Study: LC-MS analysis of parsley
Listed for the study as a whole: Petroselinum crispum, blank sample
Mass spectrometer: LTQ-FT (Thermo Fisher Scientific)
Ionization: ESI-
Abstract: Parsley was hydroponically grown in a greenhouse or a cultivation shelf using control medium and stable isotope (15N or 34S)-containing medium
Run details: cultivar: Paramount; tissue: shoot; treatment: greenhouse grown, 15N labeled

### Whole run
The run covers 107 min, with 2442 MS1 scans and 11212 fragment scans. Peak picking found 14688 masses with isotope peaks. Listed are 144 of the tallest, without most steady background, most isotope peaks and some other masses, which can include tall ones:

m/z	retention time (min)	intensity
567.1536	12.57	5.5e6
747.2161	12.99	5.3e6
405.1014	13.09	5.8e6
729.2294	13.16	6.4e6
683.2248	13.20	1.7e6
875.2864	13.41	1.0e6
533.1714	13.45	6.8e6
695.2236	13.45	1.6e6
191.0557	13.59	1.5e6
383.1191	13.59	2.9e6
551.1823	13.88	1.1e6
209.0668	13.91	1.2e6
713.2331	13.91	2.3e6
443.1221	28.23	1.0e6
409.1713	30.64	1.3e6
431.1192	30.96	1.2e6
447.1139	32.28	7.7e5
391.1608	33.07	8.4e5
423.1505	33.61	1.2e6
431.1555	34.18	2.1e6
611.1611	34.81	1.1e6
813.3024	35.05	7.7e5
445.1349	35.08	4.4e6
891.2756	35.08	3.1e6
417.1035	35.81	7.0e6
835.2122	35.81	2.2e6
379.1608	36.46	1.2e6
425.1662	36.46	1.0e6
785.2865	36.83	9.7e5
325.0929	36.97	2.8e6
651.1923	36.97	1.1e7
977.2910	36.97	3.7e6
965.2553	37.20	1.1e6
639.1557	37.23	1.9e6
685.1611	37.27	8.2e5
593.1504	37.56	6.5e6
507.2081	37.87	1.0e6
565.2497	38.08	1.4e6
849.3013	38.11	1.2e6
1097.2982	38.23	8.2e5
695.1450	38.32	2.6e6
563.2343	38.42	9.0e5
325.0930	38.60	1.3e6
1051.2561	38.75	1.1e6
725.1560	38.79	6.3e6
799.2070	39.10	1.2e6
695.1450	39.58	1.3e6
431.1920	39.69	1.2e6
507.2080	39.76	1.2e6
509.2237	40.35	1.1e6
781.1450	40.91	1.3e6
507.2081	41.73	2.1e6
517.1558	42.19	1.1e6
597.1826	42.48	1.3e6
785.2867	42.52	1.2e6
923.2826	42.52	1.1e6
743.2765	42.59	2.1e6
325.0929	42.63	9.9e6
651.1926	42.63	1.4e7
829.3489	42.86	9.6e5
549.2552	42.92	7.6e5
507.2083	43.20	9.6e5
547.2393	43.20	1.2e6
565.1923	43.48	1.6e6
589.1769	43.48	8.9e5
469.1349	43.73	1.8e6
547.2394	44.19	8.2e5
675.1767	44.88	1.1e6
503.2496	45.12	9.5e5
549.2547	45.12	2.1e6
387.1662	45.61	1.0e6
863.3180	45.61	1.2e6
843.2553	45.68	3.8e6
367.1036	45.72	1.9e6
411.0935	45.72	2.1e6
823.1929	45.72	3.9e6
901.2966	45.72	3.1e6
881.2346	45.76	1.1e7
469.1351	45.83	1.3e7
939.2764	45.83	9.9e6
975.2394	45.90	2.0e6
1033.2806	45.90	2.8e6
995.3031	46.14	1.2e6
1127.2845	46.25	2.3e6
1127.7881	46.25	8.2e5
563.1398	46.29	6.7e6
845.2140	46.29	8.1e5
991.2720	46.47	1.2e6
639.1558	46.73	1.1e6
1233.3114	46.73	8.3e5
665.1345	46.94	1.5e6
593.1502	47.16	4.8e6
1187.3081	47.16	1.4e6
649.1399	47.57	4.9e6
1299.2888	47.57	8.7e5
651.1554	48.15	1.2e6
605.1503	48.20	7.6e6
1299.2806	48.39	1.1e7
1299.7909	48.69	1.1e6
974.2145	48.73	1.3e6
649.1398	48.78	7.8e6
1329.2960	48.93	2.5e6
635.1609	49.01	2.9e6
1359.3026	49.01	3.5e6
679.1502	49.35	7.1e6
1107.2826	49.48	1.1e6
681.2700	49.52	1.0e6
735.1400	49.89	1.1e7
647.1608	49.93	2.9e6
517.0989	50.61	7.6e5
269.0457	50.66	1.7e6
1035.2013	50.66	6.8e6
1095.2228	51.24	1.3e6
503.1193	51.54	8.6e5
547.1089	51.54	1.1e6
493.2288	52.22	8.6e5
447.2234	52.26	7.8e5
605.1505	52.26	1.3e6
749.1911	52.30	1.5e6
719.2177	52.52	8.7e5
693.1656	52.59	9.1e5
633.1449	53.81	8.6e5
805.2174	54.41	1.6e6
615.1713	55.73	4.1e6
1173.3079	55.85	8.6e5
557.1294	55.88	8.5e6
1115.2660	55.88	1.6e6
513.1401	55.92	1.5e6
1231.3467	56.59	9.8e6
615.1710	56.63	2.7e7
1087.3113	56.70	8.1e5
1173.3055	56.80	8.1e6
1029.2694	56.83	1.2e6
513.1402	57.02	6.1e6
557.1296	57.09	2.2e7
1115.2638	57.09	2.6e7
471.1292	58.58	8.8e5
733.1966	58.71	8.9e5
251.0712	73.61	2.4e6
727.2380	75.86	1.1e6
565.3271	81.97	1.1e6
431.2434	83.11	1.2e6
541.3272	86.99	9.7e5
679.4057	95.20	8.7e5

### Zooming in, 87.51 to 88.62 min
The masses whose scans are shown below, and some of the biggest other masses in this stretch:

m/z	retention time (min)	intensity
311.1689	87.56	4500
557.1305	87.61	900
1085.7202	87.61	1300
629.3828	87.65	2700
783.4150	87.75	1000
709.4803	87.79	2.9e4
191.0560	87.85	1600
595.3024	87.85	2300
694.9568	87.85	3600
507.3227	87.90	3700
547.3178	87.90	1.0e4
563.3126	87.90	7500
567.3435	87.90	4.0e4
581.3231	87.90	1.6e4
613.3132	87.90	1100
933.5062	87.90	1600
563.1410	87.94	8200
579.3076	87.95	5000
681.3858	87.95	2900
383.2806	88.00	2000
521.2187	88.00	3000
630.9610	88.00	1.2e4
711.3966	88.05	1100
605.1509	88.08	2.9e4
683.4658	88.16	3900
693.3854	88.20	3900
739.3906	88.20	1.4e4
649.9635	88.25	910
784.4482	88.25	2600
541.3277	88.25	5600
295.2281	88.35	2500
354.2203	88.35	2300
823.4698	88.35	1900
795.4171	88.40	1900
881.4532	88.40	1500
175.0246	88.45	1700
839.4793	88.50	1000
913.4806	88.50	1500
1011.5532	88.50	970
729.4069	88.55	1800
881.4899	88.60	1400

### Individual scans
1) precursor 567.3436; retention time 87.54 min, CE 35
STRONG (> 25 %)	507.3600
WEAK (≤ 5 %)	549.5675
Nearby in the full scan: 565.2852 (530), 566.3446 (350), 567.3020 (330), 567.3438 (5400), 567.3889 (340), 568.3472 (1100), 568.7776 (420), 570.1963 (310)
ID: Tentative formulas, best first: C33H47N2O6-, score 0.48.

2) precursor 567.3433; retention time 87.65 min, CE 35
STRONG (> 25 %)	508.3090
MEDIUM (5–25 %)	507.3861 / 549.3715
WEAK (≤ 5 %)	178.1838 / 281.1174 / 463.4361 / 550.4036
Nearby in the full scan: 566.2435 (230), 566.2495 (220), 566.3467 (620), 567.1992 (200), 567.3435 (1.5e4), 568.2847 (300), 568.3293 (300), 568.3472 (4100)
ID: Tentative formulas, best first: C33H47N2O6-, score 0.35.

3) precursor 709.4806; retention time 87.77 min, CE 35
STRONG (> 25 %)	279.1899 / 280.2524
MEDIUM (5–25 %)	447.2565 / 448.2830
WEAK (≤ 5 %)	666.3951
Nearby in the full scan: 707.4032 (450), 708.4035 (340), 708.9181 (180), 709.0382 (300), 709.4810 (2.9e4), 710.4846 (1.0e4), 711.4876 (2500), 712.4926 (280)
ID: Ion formula probably C40H70O8P-. This scan alone may not settle the call.

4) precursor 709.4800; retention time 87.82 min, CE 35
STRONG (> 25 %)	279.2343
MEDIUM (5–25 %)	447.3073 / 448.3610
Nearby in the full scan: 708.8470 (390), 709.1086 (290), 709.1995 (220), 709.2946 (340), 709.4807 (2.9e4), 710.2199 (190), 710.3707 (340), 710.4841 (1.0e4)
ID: [M-H]- of C40H71O8P; probably CCCCCC=CCC=CCCCCCCCC(=O)OCC(COP(=O)(O)OC)OC(=O)CCCCCCCC=CCC=CCCCCC or a near isomer. Confidence 0.72. Class: Glycerophospholipids.
Ranked candidates for C40H71O8P [M-H]-: CCCCCC=CCC=CCCCCCCCC(=O)OCC(COP(=O)(O)OC)OC(=O)CCCCCCCC=CCC=CCCCCC (18%) | CCCCC=CCC=CCCCCCCCC(=O)OCC(COP(=O)(O)OCC)OC(=O)CCCCCCCC=CCC=CCCCCC (13%) | CCCC=CCC=CCCCCCCCC(=O)OCC(COP(=O)(O)OCCC)OC(=O)CCCCCCCC=CCC=CCCCCC (5%) | something else (64%)
Peak formulas, by exact mass: 279.2343 C18H31O2-

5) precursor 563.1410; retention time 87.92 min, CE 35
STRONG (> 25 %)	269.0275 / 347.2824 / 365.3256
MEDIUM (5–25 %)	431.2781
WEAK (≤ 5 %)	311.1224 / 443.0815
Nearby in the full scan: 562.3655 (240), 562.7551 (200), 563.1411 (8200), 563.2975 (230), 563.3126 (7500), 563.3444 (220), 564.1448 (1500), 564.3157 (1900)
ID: Ion formula probably C26H27O14-. This scan alone may not settle the call. Some main peaks are unassigned, so the spectrum may be mixed. The spectrum may be mixed.

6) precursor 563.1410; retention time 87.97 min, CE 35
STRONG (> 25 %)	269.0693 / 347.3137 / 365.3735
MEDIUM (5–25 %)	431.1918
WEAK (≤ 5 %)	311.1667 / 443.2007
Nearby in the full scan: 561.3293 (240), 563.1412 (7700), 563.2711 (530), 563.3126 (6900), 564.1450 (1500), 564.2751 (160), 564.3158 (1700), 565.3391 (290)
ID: Ion formula probably C26H27O14-. This scan alone may not settle the call. Some main peaks are unassigned, so the spectrum may be mixed.

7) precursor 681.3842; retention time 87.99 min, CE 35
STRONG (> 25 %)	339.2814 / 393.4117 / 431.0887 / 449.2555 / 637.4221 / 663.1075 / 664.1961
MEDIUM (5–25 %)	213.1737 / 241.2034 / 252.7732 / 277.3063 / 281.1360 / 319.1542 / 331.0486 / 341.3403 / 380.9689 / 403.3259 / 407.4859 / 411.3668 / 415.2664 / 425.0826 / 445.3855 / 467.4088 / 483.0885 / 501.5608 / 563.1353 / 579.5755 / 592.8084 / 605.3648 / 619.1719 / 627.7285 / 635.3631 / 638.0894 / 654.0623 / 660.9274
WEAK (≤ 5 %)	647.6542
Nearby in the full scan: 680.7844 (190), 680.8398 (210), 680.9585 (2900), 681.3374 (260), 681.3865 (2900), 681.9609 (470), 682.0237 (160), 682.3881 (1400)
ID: Ion formula probably C36H57O12-. Some main peaks are unassigned, so the spectrum may be mixed. The spectrum may be mixed.

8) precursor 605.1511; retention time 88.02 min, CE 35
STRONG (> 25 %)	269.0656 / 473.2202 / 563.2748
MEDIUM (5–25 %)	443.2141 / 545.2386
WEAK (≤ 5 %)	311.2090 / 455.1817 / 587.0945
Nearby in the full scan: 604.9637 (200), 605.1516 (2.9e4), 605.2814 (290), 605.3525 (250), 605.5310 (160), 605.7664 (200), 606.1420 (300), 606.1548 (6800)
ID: Ion formula probably C28H29O15-. This scan alone may not settle the call. Some main peaks are unassigned, so the spectrum may be mixed.

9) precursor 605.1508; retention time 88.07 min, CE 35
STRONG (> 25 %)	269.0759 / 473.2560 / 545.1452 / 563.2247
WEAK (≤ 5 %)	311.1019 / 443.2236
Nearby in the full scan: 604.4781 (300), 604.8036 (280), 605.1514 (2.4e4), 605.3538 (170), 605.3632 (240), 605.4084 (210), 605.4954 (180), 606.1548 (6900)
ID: Ion formula probably C28H29O15-. This scan alone may not settle the call. Some main peaks are unassigned, so the spectrum may be mixed.

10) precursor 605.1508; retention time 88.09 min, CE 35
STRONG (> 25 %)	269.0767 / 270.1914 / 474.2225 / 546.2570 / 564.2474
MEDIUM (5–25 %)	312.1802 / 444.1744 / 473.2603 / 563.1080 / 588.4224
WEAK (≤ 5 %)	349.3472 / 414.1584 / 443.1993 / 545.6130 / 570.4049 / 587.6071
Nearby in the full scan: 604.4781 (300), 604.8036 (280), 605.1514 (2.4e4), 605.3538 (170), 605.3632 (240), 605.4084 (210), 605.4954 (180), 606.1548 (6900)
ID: Ion formula probably C28H29O15-. Some main peaks are unassigned, so the spectrum may be mixed.

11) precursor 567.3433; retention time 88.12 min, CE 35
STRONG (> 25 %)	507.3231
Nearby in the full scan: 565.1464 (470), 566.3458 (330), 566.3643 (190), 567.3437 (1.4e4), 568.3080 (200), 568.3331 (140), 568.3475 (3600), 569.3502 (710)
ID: Tentative formulas, best first: C33H47N2O6-, score 0.49. Neutral losses: C2H4O2 to 507.3231.

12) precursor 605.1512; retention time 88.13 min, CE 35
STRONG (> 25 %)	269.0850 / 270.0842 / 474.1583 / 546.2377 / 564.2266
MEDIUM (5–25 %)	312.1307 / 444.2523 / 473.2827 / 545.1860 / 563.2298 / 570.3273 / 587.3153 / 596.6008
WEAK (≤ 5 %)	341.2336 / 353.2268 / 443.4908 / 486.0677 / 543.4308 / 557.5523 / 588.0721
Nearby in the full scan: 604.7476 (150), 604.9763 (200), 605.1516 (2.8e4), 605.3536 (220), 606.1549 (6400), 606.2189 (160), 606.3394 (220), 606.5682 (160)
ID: Ion formula probably C28H29O15-. This scan alone may not settle the call. Some main peaks are unassigned, so the spectrum may be mixed.

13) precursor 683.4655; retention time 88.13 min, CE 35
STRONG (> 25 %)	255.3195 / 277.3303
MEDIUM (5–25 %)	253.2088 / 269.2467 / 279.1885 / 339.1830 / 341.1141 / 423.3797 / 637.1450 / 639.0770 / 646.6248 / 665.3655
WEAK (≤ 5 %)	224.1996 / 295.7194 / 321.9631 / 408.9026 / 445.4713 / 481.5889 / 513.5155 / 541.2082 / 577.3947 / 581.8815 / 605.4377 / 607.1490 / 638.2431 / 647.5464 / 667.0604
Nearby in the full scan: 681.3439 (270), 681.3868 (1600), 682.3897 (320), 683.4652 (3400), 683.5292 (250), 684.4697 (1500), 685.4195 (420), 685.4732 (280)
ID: Ion formula probably C38H68O8P-. Some main peaks are unassigned, so the spectrum may be mixed.

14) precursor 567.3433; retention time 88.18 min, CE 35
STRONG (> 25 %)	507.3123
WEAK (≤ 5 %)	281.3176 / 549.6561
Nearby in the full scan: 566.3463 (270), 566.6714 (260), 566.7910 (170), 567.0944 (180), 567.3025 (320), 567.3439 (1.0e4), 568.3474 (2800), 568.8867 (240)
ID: Tentative formulas, best first: C25H51N4O8S-, score 0.37.

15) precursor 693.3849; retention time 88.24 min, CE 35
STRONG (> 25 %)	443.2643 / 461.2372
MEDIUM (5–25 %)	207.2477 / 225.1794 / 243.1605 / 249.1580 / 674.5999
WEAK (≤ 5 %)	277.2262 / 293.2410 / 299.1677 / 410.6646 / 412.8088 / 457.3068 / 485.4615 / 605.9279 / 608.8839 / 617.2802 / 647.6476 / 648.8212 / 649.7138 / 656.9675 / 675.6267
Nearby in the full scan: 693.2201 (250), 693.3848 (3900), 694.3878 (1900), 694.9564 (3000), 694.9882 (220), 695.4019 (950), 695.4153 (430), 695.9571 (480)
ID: Ion formula probably C37H57O12-. Confidence 0.57.
Peak formulas, by exact mass: 461.2372 C22H37O10- | 443.2643 C23H39O8- | 243.1605 C13H23O4-

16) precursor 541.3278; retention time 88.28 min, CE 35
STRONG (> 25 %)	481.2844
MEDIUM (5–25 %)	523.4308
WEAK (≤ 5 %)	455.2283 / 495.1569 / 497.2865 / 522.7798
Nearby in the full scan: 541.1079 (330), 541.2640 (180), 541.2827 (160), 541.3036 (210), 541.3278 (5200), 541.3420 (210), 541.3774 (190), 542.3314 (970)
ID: Tentative formulas, best first: C31H45N2O6-, score 0.12.

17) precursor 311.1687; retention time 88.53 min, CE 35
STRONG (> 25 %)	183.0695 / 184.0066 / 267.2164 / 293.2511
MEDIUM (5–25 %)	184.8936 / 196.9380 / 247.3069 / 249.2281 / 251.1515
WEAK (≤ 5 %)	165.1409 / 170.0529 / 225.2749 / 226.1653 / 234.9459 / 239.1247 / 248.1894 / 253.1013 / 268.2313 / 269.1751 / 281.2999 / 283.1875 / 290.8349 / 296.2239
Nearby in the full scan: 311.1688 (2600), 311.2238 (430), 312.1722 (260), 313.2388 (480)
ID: Ion formula probably C17H27O3S-. This scan alone may not settle the call. Some main peaks are unassigned, so the spectrum may be mixed.

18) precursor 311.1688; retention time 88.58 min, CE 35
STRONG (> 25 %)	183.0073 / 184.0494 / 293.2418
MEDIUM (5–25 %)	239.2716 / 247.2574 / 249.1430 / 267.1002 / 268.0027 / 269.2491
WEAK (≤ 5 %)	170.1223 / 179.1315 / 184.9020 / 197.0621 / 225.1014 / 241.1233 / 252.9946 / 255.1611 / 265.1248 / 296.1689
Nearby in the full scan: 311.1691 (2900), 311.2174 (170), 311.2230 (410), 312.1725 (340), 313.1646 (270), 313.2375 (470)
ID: Ion formula probably C17H27O3S-. This scan alone may not settle the call. Some main peaks are unassigned, so the spectrum may be mixed.

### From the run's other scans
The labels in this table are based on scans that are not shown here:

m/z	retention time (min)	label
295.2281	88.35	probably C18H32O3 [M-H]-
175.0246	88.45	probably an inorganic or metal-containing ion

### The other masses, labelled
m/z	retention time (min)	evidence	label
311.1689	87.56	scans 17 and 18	tentatively C17H27O3S- (the spectrum may be mixed)
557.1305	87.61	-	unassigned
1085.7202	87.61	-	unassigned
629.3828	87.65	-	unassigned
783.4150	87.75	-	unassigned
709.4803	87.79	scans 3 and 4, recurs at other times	likely CCCCCC=CCC=CCCCCCCCC(=O)OCC(COP(=O)(O)OC)OC(=O)CCCCCCCC=CCC=CCCCCC or an isomer, C40H71O8P [M-H]- (perhaps background, or a peak's tail)
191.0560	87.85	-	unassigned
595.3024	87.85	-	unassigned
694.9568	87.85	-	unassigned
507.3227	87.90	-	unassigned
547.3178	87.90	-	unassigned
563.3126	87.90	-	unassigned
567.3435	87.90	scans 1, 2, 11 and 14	unassigned
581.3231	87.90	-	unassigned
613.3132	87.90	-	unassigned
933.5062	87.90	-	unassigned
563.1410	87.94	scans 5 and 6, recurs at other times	tentatively C26H27O14- (the spectrum may be mixed) (perhaps background, or a peak's tail)
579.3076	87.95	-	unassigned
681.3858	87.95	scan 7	tentatively C36H57O12- (the spectrum may be mixed)
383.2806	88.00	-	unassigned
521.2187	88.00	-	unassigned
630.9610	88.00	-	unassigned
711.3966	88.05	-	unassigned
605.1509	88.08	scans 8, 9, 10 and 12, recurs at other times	tentatively C28H29O15- (the spectrum may be mixed) (perhaps background, or a peak's tail)
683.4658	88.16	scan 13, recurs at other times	tentatively C38H68O8P- (the spectrum may be mixed) (perhaps background, or a peak's tail)
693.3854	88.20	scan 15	tentatively C37H57O12-
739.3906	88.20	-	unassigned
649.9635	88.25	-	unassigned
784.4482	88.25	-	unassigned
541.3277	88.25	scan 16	unassigned
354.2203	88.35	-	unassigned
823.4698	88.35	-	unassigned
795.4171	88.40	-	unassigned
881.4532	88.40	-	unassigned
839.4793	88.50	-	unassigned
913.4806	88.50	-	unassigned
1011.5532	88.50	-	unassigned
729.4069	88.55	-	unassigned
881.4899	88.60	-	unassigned